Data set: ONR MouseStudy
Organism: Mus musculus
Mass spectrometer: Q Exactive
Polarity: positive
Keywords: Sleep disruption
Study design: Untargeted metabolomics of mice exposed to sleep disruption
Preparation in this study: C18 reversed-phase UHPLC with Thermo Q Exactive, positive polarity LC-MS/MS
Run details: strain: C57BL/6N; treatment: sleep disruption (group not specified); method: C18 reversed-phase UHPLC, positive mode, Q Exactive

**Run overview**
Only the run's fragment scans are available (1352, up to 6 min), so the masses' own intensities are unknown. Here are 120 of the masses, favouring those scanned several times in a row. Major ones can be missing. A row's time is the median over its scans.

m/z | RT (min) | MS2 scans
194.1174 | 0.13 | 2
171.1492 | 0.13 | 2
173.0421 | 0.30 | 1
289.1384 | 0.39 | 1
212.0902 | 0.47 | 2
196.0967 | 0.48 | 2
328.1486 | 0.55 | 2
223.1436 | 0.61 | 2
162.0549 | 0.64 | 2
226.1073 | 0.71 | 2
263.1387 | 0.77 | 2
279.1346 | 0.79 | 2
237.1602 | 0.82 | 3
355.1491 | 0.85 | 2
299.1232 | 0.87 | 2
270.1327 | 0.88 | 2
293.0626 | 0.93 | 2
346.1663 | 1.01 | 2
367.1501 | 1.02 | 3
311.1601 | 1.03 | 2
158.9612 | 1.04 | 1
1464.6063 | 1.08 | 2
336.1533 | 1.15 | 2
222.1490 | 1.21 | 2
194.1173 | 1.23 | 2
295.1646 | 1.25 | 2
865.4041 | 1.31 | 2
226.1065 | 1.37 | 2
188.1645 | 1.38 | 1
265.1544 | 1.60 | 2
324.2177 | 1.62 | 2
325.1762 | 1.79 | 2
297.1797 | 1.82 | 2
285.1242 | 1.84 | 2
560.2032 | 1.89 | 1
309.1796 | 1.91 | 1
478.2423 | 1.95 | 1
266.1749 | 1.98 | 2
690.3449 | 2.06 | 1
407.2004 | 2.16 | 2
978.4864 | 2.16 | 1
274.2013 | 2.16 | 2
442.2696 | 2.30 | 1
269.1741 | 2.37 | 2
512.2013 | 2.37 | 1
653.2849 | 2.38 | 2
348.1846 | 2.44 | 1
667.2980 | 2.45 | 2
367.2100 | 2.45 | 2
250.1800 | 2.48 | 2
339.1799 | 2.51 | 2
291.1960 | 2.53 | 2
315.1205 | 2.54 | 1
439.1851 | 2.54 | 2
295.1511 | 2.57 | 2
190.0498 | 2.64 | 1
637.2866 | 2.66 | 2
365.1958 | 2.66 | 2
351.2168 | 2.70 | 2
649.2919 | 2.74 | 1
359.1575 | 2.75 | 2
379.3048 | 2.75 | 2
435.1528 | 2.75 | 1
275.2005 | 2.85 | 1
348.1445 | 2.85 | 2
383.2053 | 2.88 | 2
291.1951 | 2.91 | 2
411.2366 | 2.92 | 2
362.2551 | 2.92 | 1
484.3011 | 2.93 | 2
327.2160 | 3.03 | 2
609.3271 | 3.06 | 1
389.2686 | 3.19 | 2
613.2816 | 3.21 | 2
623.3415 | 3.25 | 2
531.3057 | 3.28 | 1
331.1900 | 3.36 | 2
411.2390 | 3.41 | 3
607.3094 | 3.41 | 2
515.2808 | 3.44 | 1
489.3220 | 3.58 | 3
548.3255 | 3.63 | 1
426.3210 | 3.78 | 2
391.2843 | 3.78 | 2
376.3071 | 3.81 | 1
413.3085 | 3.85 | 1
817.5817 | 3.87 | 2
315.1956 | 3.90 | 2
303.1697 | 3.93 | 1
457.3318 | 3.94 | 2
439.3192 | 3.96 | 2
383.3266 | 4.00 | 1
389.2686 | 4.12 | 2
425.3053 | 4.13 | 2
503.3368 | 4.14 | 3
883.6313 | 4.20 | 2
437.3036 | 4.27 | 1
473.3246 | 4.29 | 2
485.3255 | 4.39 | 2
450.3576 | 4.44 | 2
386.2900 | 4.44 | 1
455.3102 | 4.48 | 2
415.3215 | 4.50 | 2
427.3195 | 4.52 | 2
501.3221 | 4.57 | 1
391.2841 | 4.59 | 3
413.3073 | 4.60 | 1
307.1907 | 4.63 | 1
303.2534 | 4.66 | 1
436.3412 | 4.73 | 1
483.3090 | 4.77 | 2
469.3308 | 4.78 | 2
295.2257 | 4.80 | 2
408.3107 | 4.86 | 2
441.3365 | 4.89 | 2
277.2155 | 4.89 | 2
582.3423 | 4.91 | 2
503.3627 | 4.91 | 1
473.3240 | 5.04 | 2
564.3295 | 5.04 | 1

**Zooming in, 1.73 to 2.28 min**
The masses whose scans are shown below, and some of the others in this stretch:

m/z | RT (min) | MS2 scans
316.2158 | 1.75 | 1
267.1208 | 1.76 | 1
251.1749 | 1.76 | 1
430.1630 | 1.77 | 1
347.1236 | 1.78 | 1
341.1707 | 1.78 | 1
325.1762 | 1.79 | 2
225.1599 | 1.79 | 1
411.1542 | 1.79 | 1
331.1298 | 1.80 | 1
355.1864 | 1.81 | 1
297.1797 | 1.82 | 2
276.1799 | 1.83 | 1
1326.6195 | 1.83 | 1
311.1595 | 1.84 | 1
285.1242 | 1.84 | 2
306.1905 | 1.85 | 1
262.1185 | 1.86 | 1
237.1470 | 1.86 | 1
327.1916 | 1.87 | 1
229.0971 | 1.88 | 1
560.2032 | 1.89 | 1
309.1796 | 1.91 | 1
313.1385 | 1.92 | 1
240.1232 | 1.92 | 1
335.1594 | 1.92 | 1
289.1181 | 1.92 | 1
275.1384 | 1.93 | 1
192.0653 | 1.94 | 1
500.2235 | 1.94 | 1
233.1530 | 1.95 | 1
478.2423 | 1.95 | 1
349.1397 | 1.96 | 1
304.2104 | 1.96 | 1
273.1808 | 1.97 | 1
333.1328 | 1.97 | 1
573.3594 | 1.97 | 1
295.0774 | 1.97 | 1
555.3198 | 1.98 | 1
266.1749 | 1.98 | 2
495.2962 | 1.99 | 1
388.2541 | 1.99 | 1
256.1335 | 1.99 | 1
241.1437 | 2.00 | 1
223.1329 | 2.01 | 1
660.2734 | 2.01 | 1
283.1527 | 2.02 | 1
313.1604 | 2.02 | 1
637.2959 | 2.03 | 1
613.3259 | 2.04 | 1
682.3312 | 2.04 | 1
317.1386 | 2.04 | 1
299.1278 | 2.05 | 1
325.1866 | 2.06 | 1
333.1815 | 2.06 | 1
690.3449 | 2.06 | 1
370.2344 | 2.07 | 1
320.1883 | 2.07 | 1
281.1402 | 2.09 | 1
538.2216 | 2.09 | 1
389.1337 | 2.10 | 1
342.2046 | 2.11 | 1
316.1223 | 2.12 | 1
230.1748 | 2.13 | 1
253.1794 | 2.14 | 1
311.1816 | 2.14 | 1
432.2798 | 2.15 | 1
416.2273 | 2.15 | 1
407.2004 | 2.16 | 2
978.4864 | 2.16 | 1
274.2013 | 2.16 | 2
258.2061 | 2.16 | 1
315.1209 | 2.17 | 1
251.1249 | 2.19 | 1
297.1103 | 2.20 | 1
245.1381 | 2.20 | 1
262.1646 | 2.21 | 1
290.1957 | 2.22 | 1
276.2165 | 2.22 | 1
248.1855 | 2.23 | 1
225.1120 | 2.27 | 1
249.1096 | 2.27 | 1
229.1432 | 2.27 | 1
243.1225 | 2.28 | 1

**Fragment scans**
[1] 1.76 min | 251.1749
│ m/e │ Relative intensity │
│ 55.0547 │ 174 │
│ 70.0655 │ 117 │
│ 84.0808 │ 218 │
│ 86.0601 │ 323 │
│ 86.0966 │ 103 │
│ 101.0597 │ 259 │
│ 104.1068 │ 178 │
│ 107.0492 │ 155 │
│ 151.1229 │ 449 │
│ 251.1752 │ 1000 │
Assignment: Tentative composition C14H23N2O2+. This scan alone may not settle the call.
Peak assignments:
- 251.1752 = C14H23N2O2+ (precursor)
- 151.1229 = C9H15N2+ (C5H8O2 lost)
- 107.0492 = C7H7O+ (C7H16N2O lost)
- 104.1068 = C5H14NO+ (C9H9NO lost)
- 101.0597 = C5H9O2+ (C9H14N2 lost)
- 86.0966 = C5H12N+ (C9H11NO2 lost)
- 86.0601 = C4H8NO+ (C10H15NO lost)
- 84.0808 = C5H10N+ (C9H13NO2 lost)
- 70.0655 = C4H8N+ (C10H15NO2 lost)
- 55.0547 = C4H7+ (C10H16N2O2 lost)

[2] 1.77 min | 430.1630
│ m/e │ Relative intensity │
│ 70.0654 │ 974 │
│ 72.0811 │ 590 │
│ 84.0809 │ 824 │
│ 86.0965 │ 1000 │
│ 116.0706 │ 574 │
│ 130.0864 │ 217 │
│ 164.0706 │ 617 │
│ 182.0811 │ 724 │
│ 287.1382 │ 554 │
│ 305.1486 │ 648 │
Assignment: Low-mass fragments fit 116.0706 C5H10NO2+, 86.0965 C5H12N+, 84.0809 C5H10N+, 72.0811 C4H10N+, 70.0654 C4H8N+. Formula candidates: C18H28N3O7S+, score 0.10.

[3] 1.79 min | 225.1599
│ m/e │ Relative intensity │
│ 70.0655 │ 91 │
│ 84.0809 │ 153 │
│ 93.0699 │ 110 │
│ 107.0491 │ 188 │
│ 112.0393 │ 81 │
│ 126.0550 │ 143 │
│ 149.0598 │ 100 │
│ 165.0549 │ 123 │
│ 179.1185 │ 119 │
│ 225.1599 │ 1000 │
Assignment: Tentative composition C12H21N2O2+.
Peak assignments:
- 225.1599 = C12H21N2O2+ (precursor)
- 179.1185 = C10H15N2O+ (C2H6O lost)
- 126.0550 = C6H8NO2+ (C6H13N lost)
- 112.0393 = C5H6NO2+ (C7H15N lost)
- 107.0491 = C7H7O+ (C5H14N2O lost)
- 93.0699 = C7H9+ (C5H12N2O2 lost)
- 84.0809 = C5H10N+ (C7H11NO2 lost)
- 70.0655 = C4H8N+ (C8H13NO2 lost)

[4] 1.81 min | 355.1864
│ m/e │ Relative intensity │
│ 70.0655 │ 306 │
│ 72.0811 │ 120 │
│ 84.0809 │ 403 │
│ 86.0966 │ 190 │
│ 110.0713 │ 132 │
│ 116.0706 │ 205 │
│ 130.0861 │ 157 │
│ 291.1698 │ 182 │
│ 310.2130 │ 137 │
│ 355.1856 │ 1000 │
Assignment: Tentative composition C17H27N2O6+. Another ion of the same compound would help confirm this.
Peak assignments:
- 355.1856 = C17H27N2O6+ (precursor)
- 291.1698 = C16H23N2O3+ (CH2O2 + H2O lost)
- 130.0861 = C6H12NO2+
- 116.0706 = C5H10NO2+
- 86.0966 = C5H12N+
- 84.0809 = C5H10N+
- 72.0811 = C4H10N+
- 70.0655 = C4H8N+

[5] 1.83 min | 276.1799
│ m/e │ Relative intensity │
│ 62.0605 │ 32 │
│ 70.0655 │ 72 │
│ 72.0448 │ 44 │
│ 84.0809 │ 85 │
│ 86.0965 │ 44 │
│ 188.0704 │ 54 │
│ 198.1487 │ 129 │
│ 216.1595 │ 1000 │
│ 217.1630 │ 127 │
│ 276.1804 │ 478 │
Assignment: C13H26NO5+; most likely C13H25NO5 as [M+H]+. No structure assigned.
Peak assignments:
- 276.1804 = C13H26NO5+ (precursor)
- 216.1595 = C11H22NO3+ (C2H4O2 lost)
- 198.1487 = C11H20NO2+ (C2H6O3 lost)
- 86.0965 = C5H12N+ (C8H14O5 lost)
- 84.0809 = C5H10N+ (C8H16O5 lost)
- 72.0448 = C3H6NO+
- 70.0655 = C4H8N+

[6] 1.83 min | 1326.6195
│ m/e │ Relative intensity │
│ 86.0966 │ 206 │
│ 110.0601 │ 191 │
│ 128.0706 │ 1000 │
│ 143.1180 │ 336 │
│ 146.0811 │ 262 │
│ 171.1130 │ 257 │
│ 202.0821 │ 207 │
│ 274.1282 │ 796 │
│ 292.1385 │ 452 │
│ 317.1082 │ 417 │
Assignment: Low-mass fragments fit 146.0811 C6H12NO3+, 86.0966 C5H12N+.

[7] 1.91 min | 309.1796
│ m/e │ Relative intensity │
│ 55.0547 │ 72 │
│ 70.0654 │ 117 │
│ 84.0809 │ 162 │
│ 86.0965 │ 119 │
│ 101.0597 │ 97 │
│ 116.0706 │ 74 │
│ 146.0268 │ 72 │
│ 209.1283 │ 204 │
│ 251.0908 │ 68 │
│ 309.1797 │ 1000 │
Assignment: C16H25N2O4+; most likely C16H24N2O4 as [M+H]+. No structure assigned. This scan alone may not settle the call.
Peak assignments:
- 309.1797 = C16H25N2O4+ (precursor)
- 209.1283 = C11H17N2O2+ (C5H8O2 lost)
- 116.0706 = C5H10NO2+ (C11H15NO2 lost)
- 101.0597 = C5H9O2+
- 86.0965 = C5H12N+
- 84.0809 = C5H10N+
- 70.0654 = C4H8N+
- 55.0547 = C4H7+

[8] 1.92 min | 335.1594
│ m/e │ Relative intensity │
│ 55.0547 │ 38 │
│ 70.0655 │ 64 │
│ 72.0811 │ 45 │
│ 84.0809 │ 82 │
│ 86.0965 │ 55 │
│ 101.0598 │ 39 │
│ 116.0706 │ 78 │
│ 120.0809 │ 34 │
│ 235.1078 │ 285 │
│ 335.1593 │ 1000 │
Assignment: C17H23N2O5+; most likely C17H22N2O5 as [M+H]+. No structure assigned. This scan alone may not settle the call.
Peak assignments:
- 335.1593 = C17H23N2O5+ (precursor)
- 235.1078 = C12H15N2O3+ (C5H8O2 lost)
- 120.0809 = C8H10N+
- 116.0706 = C5H10NO2+
- 101.0598 = C5H9O2+
- 86.0965 = C5H12N+
- 84.0809 = C5H10N+
- 72.0811 = C4H10N+
- 70.0655 = C4H8N+
- 55.0547 = C4H7+

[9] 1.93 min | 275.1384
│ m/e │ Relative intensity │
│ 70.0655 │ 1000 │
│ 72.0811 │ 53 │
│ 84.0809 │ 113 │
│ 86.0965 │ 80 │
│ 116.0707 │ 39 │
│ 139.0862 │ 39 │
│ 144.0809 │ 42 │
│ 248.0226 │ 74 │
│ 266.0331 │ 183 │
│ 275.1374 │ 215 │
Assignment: C15H19N2O3+; most likely C15H18N2O3 as [M+H]+. No structure assigned. This scan alone may not settle the call.
Peak assignments:
- 275.1374 = C15H19N2O3+ (precursor)
- 144.0809 = C10H10N+ (C5H9NO3 lost)
- 86.0965 = C5H12N+ (C10H7NO3 lost)
- 84.0809 = C5H10N+ (C10H9NO3 lost)
- 72.0811 = C4H10N+
- 70.0655 = C4H8N+

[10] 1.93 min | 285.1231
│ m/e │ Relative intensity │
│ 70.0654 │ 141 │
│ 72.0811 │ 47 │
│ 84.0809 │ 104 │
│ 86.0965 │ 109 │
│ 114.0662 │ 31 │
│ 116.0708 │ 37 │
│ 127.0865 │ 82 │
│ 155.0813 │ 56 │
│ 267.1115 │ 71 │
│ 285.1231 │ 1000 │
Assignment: Ion formula C16H17N2O3+; adduct and structure open. This scan alone may not settle the call.
Peak assignments:
- 285.1231 = C16H17N2O3+ (precursor)
- 267.1115 = C16H15N2O2+ (H2O lost)
- 155.0813 = C7H11N2O2+ (C9H6O lost)
- 127.0865 = C6H11N2O+ (C10H6O2 lost)
- 116.0708 = C5H10NO2+ (C11H7NO lost)
- 84.0809 = C5H10N+
- 72.0811 = C4H10N+
- 70.0654 = C4H8N+

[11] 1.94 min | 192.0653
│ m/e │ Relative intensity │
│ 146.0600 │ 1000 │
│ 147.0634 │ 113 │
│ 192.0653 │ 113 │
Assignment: [M+H]+ of C10H9NO3; best candidate, uncertain: 5-hydroxyindole-3-acetic acid, O=C(O)Cc1c[nH]c2ccc(O)cc12.
Structure candidates for C10H9NO3 [M+H]+, most likely first:
- 5-hydroxyindole-3-acetic acid, O=C(O)Cc1c[nH]c2ccc(O)cc12 52%
- (2-oxo-2,3-dihydro-1H-indol-3-yl)acetic acid, O=C(O)CC1C(O)=Nc2ccccc21 4%
- not listed 44%
Peak assignments:
- 192.0653 = C10H10NO3+ (precursor)
- 146.0600 = C9H8NO+ (CH2O2 lost)

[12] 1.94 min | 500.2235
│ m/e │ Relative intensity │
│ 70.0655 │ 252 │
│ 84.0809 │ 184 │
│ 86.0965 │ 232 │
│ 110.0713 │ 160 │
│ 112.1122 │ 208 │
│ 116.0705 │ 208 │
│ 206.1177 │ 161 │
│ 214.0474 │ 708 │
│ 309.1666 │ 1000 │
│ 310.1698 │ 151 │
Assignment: Low-mass fragments fit 116.0705 C5H10NO2+, 112.1122 C7H14N+, 86.0965 C5H12N+, 84.0809 C5H10N+, 70.0655 C4H8N+. Formula candidates: C22H34N3O10+, score 0.13.

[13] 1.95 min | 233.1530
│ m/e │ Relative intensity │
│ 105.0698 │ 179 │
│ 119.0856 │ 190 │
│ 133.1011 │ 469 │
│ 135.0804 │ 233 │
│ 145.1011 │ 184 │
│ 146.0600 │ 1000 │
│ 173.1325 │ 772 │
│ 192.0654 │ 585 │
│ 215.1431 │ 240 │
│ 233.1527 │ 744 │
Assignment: Ion formula C15H21O2+; adduct and structure open.
Peak assignments:
- 233.1527 = C15H21O2+ (precursor)
- 215.1431 = C15H19O+ (H2O lost)
- 173.1325 = C13H17+ (C2H4O2 lost)
- 145.1011 = C11H13+ (C4H8O2 lost)
- 135.0804 = C9H11O+ (C6H10O lost)
- 119.0856 = C9H11+ (C6H10O2 lost)
- 105.0698 = C8H9+ (C7H12O2 lost)

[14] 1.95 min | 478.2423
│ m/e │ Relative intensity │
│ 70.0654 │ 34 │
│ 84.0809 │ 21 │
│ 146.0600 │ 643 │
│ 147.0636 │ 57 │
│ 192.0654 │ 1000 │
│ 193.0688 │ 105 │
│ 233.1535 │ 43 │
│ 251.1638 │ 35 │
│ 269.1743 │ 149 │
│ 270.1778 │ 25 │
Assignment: Tentative composition C25H36NO8+.
Peak assignments:
- 269.1743 = C15H25O4+
- 233.1535 = C15H21O2+
- 192.0654 = C10H10NO3+
- 146.0600 = C9H8NO+

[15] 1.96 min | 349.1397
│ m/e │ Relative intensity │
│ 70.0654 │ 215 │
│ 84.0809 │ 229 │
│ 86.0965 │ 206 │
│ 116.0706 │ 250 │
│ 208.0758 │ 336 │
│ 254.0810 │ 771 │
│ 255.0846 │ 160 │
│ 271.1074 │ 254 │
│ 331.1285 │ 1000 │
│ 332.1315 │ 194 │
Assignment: Precursor loses H2O to 331.1285. Formula candidates: C17H21N2O6+, score 0.86. The first would be C17H20N2O6 as [M+H]+. If C17H21N2O6+: peaks explained: 331.1285 C17H19N2O5+, 271.1074 C15H15N2O3+, 254.0810 C15H12NO3+, 208.0758 C14H10NO+, 116.0706 C5H10NO2+, 86.0965 C5H12N+, 84.0809 C5H10N+, 70.0654 C4H8N+.

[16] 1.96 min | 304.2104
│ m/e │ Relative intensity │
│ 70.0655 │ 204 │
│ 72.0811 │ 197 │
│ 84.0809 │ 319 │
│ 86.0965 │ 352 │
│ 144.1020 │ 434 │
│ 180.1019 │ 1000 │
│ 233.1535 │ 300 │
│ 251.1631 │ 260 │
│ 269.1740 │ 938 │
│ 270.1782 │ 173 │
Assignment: Tentative composition C15H30NO5+.
Peak assignments:
- 269.1740 = C15H25O4+ (H2O + NH3 lost)
- 251.1631 = C15H23O3+ (2 H2O + NH3 lost)
- 233.1535 = C15H21O2+

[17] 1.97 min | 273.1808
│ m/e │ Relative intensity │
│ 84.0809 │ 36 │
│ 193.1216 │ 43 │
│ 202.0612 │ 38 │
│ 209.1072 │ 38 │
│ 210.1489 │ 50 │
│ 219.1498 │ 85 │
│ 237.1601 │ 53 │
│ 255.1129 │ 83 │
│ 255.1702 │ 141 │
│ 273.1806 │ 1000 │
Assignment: C13H25N2O4+; most likely C13H24N2O4 as [M+H]+. No structure assigned.
Peak assignments:
- 273.1806 = C13H25N2O4+ (precursor)
- 255.1702 = C13H23N2O3+ (H2O lost)
- 237.1601 = C13H21N2O2+ (2 H2O lost)
- 219.1498 = C13H19N2O+ (3 H2O lost)
- 210.1489 = C12H20NO2+ (CH5NO2 lost)
- 193.1216 = C12H17O2+
- 84.0809 = C5H10N+ (C8H15NO4 lost)

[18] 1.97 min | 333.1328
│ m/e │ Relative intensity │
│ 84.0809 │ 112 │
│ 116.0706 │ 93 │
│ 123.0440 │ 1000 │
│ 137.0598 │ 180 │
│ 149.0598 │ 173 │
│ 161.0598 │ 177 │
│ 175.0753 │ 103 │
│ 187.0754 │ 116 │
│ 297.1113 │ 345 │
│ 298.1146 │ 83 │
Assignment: Precursor loses 2 H2O to 297.1113, C6H10O4 to 187.0754. Low-mass fragments fit 116.0706 C5H10NO2+, 84.0809 C5H10N+. Formula candidates: C10H27N2O6P2+, score 0.11.

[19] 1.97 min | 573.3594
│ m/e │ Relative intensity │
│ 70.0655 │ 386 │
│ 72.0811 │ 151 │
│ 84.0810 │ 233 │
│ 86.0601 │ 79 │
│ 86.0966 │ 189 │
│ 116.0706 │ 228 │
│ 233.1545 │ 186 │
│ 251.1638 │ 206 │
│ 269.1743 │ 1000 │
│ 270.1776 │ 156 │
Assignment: Low-mass fragments fit 116.0706 C5H10NO2+, 86.0966 C5H12N+, 86.0601 C4H8NO+, 84.0810 C5H10N+, 72.0811 C4H10N+, 70.0655 C4H8N+.

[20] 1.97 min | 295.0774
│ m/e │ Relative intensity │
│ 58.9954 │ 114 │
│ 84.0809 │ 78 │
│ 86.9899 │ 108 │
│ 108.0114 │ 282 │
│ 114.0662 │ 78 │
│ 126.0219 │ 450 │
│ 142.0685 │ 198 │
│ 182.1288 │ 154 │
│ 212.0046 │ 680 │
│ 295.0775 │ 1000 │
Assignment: C10H19N2O4S2+; most likely C10H18N2O4S2 as [M+H]+. No structure assigned. Class: Carboxylic acids and derivatives.
Structure candidates for C10H18N2O4S2 [M+H]+, most likely first:
- CCC(C)C1=NC(C(=O)NCCS(=O)(=O)O)CS1 48%
- not listed 52%
Peak assignments:
- 295.0775 = C10H19N2O4S2+ (precursor)
- 212.0046 = C5H10NO4S2+ (C5H9N lost)
- 142.0685 = C7H12NS+ (C3H7NO4S lost)
- 126.0219 = C2H8NO3S+ (C8H11NOS lost)
- 108.0114 = C2H6NO2S+ (C8H13NO2S lost)
- 86.9899 = C3H3OS+
- 84.0809 = C5H10N+
- 58.9954 = C2H3S+

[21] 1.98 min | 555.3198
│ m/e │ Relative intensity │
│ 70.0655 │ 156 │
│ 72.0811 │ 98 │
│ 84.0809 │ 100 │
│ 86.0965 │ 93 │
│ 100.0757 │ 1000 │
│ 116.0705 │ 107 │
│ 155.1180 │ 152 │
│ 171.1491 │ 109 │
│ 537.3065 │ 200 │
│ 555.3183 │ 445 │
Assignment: C30H43N4O6+; most likely C30H42N4O6 as [M+H]+. No structure assigned. This scan alone may not settle the call.
Peak assignments:
- 555.3183 = C30H43N4O6+ (precursor)
- 537.3065 = C30H41N4O5+ (H2O lost)
- 171.1491 = C9H19N2O+
- 155.1180 = C8H15N2O+
- 116.0705 = C5H10NO2+
- 100.0757 = C5H10NO+
- 86.0965 = C5H12N+
- 84.0809 = C5H10N+
- 72.0811 = C4H10N+
- 70.0655 = C4H8N+

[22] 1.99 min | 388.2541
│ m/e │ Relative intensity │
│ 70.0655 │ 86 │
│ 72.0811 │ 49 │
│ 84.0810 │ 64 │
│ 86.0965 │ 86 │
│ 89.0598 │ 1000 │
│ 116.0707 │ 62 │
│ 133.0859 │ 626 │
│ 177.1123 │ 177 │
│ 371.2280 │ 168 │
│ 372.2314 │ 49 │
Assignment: [M+NH4]+ of C16H34O9, probably Octaethylene glycol, OCCOCCOCCOCCOCCOCCOCCOCCO. Class: Organooxygen compounds.
Structure candidates for C16H34O9 [M+NH4]+, most likely first:
- Octaethylene glycol, OCCOCCOCCOCCOCCOCCOCCOCCO 89%
- not listed 11%
Peak assignments:
- 371.2280 = C16H35O9+ (NH3 lost)
- 177.1123 = C8H17O4+
- 89.0598 = C4H9O2+

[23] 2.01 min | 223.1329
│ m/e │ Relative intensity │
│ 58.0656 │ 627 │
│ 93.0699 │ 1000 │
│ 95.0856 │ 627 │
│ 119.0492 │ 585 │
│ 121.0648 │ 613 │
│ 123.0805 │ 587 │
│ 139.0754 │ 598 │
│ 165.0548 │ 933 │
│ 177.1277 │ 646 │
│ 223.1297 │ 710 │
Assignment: Precursor loses CH2O2 to 177.1277. Low-mass fragments fit 95.0856 C7H11+, 93.0699 C7H9+, 58.0656 C3H8N+.

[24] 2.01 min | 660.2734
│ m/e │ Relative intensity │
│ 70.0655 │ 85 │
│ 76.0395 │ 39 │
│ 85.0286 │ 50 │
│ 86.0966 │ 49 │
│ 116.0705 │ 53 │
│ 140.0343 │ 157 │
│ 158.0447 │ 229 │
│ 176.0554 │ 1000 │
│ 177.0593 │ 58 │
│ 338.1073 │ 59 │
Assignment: Tentative composition C26H46NO18+. Class: Organooxygen compounds.
Peak assignments:
- 338.1073 = C12H20NO10+
- 176.0554 = C6H10NO5+
- 158.0447 = C6H8NO4+
- 140.0343 = C6H6NO3+
- 116.0705 = C5H10NO2+
- 86.0966 = C5H12N+
- 85.0286 = C4H5O2+
- 70.0655 = C4H8N+

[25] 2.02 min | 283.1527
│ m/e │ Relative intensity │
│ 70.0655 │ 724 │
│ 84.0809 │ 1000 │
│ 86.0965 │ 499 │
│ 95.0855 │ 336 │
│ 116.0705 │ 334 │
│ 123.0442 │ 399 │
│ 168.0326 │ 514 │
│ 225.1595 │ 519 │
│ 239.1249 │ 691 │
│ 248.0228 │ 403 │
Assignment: Low-mass fragments fit 123.0442 C7H7O2+, 116.0705 C5H10NO2+, 95.0855 C7H11+, 86.0965 C5H12N+, 84.0809 C5H10N+, 70.0655 C4H8N+.

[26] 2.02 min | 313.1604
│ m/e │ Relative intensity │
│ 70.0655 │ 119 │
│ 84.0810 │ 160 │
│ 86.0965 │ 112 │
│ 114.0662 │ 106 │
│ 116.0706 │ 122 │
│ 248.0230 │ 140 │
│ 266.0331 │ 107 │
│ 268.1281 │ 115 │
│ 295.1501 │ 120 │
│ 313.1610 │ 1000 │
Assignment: Precursor loses H2O to 295.1501. Low-mass fragments fit 116.0706 C5H10NO2+, 86.0965 C5H12N+, 84.0810 C5H10N+, 70.0655 C4H8N+.

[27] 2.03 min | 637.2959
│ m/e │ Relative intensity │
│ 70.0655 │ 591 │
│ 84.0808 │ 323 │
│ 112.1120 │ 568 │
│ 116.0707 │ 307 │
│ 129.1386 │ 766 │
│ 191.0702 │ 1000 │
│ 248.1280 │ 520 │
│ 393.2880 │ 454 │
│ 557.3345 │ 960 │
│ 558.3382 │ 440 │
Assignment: Low-mass fragments fit 129.1386 C7H17N2+, 116.0707 C5H10NO2+, 112.1120 C7H14N+, 84.0808 C5H10N+, 70.0655 C4H8N+.

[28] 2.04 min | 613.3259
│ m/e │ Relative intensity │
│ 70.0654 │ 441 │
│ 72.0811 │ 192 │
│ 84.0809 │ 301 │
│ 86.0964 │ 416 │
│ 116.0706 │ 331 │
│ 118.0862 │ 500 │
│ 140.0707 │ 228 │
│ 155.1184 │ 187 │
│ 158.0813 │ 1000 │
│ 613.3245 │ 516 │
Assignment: Low-mass fragments fit 155.1184 C8H15N2O+, 118.0862 C5H12NO2+, 116.0706 C5H10NO2+, 86.0964 C5H12N+, 84.0809 C5H10N+, 72.0811 C4H10N+, 70.0654 C4H8N+.

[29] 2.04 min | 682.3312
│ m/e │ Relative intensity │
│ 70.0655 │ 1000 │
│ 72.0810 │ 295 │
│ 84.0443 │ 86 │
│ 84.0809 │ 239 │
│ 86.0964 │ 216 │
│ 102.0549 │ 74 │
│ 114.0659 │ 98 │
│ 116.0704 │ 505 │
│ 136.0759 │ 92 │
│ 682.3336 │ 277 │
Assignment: Low-mass fragments fit 136.0759 C8H10NO+, 116.0704 C5H10NO2+, 114.0659 C4H8N3O+, 102.0549 C4H8NO2+, 86.0964 C5H12N+, 84.0809 C5H10N+, 84.0443 C4H6NO+, 72.0810 C4H10N+, 70.0655 C4H8N+.

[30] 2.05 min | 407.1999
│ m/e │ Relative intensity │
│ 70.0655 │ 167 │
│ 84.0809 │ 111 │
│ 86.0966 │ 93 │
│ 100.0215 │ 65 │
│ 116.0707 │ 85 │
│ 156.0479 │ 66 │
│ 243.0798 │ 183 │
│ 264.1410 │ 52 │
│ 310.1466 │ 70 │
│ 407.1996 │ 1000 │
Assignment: Low-mass fragments fit 116.0707 C5H10NO2+, 86.0966 C5H12N+, 84.0809 C5H10N+, 70.0655 C4H8N+. Formula candidates: C21H31N2O4S+, score 0.25.

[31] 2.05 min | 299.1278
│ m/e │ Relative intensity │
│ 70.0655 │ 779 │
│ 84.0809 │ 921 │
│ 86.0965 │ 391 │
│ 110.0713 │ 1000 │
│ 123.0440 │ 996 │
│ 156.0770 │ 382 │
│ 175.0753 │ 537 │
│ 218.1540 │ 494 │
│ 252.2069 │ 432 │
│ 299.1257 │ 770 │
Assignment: Low-mass fragments fit 86.0965 C5H12N+, 84.0809 C5H10N+, 70.0655 C4H8N+.

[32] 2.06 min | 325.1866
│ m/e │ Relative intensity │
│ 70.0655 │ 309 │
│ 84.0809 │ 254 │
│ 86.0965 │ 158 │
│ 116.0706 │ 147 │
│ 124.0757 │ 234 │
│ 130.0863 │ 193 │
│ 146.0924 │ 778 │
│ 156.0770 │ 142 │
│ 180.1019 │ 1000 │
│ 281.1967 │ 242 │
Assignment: Tentative composition C15H25N4O4+. Another ion of the same compound would help confirm this.
Peak assignments:
- 281.1967 = C14H25N4O2+ (CO2 lost)
- 180.1019 = C10H14NO2+ (C5H11N3O2 lost)
- 156.0770 = C6H10N3O2+ (C9H15NO2 lost)
- 146.0924 = C5H12N3O2+ (C10H13NO2 lost)
- 130.0863 = C6H12NO2+ (C9H13N3O2 lost)
- 124.0757 = C7H10NO+
- 116.0706 = C5H10NO2+
- 86.0965 = C5H12N+
- 84.0809 = C5H10N+
- 70.0655 = C4H8N+

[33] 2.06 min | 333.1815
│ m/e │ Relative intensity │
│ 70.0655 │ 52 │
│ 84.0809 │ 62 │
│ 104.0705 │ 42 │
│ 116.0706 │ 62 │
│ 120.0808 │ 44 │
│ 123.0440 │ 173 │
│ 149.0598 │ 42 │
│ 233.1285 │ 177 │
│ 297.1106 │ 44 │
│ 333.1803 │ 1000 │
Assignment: C18H25N2O4+; most likely C18H24N2O4 as [M+H]+. No structure assigned. Class: Carboxylic acids and derivatives. This scan alone may not settle the call.
Peak assignments:
- 333.1803 = C18H25N2O4+ (precursor)
- 233.1285 = C13H17N2O2+ (C5H8O2 lost)
- 149.0598 = C9H9O2+ (C9H16N2O2 lost)
- 123.0440 = C7H7O2+
- 120.0808 = C8H10N+
- 116.0706 = C5H10NO2+
- 104.0705 = C4H10NO2+
- 84.0809 = C5H10N+
- 70.0655 = C4H8N+

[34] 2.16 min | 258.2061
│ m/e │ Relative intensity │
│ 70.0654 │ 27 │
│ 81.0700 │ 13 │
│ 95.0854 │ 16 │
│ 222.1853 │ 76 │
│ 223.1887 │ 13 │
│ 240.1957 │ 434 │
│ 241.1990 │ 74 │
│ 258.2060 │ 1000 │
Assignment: Ion formula C14H28NO3+; adduct and structure open.
Peak assignments:
- 258.2060 = C14H28NO3+ (precursor)
- 240.1957 = C14H26NO2+ (H2O lost)
- 222.1853 = C14H24NO+ (2 H2O lost)
- 70.0654 = C4H8N+ (C10H20O3 lost)

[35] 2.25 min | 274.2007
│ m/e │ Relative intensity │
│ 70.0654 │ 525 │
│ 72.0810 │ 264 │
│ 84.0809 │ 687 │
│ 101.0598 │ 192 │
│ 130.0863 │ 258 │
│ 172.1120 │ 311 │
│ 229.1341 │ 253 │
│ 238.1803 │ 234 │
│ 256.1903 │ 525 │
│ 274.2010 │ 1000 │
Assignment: Tentative composition C14H28NO4+.
Peak assignments:
- 274.2010 = C14H28NO4+ (precursor)
- 256.1903 = C14H26NO3+ (H2O lost)
- 238.1803 = C14H24NO2+ (2 H2O lost)
- 172.1120 = C12H14N+
- 130.0863 = C6H12NO2+ (C8H16O2 lost)
- 101.0598 = C5H9O2+ (C9H19NO2 lost)
- 84.0809 = C5H10N+ (C9H18O4 lost)
- 72.0810 = C4H10N+
- 70.0654 = C4H8N+

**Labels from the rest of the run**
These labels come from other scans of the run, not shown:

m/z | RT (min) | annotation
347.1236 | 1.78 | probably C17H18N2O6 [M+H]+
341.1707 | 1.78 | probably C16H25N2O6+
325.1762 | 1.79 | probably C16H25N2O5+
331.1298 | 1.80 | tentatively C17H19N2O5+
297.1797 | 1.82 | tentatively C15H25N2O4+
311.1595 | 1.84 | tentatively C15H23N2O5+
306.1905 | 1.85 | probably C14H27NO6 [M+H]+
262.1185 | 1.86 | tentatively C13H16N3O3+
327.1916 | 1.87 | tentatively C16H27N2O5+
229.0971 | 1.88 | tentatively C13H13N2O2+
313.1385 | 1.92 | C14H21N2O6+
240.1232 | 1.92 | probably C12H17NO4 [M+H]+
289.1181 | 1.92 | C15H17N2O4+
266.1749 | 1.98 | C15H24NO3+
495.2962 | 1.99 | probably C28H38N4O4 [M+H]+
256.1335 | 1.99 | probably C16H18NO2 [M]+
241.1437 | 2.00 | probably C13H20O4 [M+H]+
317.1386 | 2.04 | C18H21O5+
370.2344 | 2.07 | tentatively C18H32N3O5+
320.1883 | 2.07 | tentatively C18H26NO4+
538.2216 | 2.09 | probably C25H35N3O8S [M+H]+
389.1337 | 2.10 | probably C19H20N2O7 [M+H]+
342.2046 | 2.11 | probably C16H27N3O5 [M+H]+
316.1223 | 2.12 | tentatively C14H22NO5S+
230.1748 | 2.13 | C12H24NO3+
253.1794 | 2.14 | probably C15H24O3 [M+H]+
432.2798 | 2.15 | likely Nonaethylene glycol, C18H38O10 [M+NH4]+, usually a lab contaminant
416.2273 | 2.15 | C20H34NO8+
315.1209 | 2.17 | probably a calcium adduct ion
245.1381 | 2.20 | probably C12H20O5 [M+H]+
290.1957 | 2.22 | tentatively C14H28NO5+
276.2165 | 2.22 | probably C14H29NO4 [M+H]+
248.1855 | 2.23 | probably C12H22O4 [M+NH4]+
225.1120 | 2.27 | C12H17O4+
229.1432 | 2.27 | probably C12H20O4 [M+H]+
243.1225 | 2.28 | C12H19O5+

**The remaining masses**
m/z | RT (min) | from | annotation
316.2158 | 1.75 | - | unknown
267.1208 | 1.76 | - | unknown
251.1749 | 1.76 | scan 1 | tentatively C14H23N2O2+
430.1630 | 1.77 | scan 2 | unknown
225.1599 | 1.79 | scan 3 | tentatively C12H21N2O2+
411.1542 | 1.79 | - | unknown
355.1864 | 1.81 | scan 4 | tentatively C17H27N2O6+
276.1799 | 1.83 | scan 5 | probably C13H25NO5 [M+H]+
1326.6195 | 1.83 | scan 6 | unknown
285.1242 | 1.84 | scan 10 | probably C16H17N2O3+
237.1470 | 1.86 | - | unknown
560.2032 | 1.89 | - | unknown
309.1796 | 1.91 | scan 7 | probably C16H24N2O4 [M+H]+
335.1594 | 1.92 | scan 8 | probably C17H22N2O5 [M+H]+
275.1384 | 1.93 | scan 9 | probably C15H18N2O3 [M+H]+
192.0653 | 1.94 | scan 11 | tentatively 5-hydroxyindole-3-acetic acid, C10H9NO3 [M+H]+
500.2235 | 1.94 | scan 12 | unknown
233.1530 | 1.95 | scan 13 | C15H21O2+
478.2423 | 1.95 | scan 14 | tentatively C25H36NO8+
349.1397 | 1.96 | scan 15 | unknown
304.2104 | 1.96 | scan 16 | tentatively C15H30NO5+
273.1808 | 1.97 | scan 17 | probably C13H24N2O4 [M+H]+
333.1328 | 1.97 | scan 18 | unknown
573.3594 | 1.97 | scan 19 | unknown
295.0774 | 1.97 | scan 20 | probably C10H18N2O4S2 [M+H]+
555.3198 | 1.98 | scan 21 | probably C30H42N4O6 [M+H]+
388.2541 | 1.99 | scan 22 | likely Octaethylene glycol, C16H34O9 [M+NH4]+, usually a lab contaminant
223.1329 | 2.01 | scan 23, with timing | probably [M+H-H2O]+ of the molecule that gives 241.1437 (C13H20O4)
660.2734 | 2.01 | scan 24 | tentatively C26H46NO18+
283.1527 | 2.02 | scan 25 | unknown
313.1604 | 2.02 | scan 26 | unknown
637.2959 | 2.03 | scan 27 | unknown
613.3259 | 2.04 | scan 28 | unknown
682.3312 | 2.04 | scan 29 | unknown
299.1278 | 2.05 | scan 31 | unknown
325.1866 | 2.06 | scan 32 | tentatively C15H25N4O4+
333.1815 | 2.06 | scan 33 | probably C18H24N2O4 [M+H]+
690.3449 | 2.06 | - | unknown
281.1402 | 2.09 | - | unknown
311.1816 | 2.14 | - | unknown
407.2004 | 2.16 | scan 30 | unknown
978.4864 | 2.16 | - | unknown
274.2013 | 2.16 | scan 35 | tentatively C14H28NO4+
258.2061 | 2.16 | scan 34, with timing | probably [M+H-H2O]+ of the molecule that gives 276.2165 (C14H29NO4)
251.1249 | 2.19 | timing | probably [M+Na]+ of the molecule that gives 229.1432 (C12H20O4)
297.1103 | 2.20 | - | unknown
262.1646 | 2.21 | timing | probably [M+NH4]+ of the molecule that gives 245.1381 (C12H20O5)
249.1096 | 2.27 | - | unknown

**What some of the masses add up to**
- At 2.00 min, 2 masses probably come from one molecule, C13H20O4: 241.1437 [M+H]+ and 223.1329 [M+H-H2O]+.
- At 2.20 min, 2 masses probably come from one molecule, C12H20O5: 245.1381 [M+H]+ and 262.1646 [M+NH4]+.
- At 2.22 min, 2 masses probably come from one molecule, C14H29NO4: 276.2165 [M+H]+ and 258.2061 [M+H-H2O]+.
- At 2.27 min, 2 masses probably come from one molecule, C12H20O4: 229.1432 [M+H]+ and 251.1249 [M+Na]+.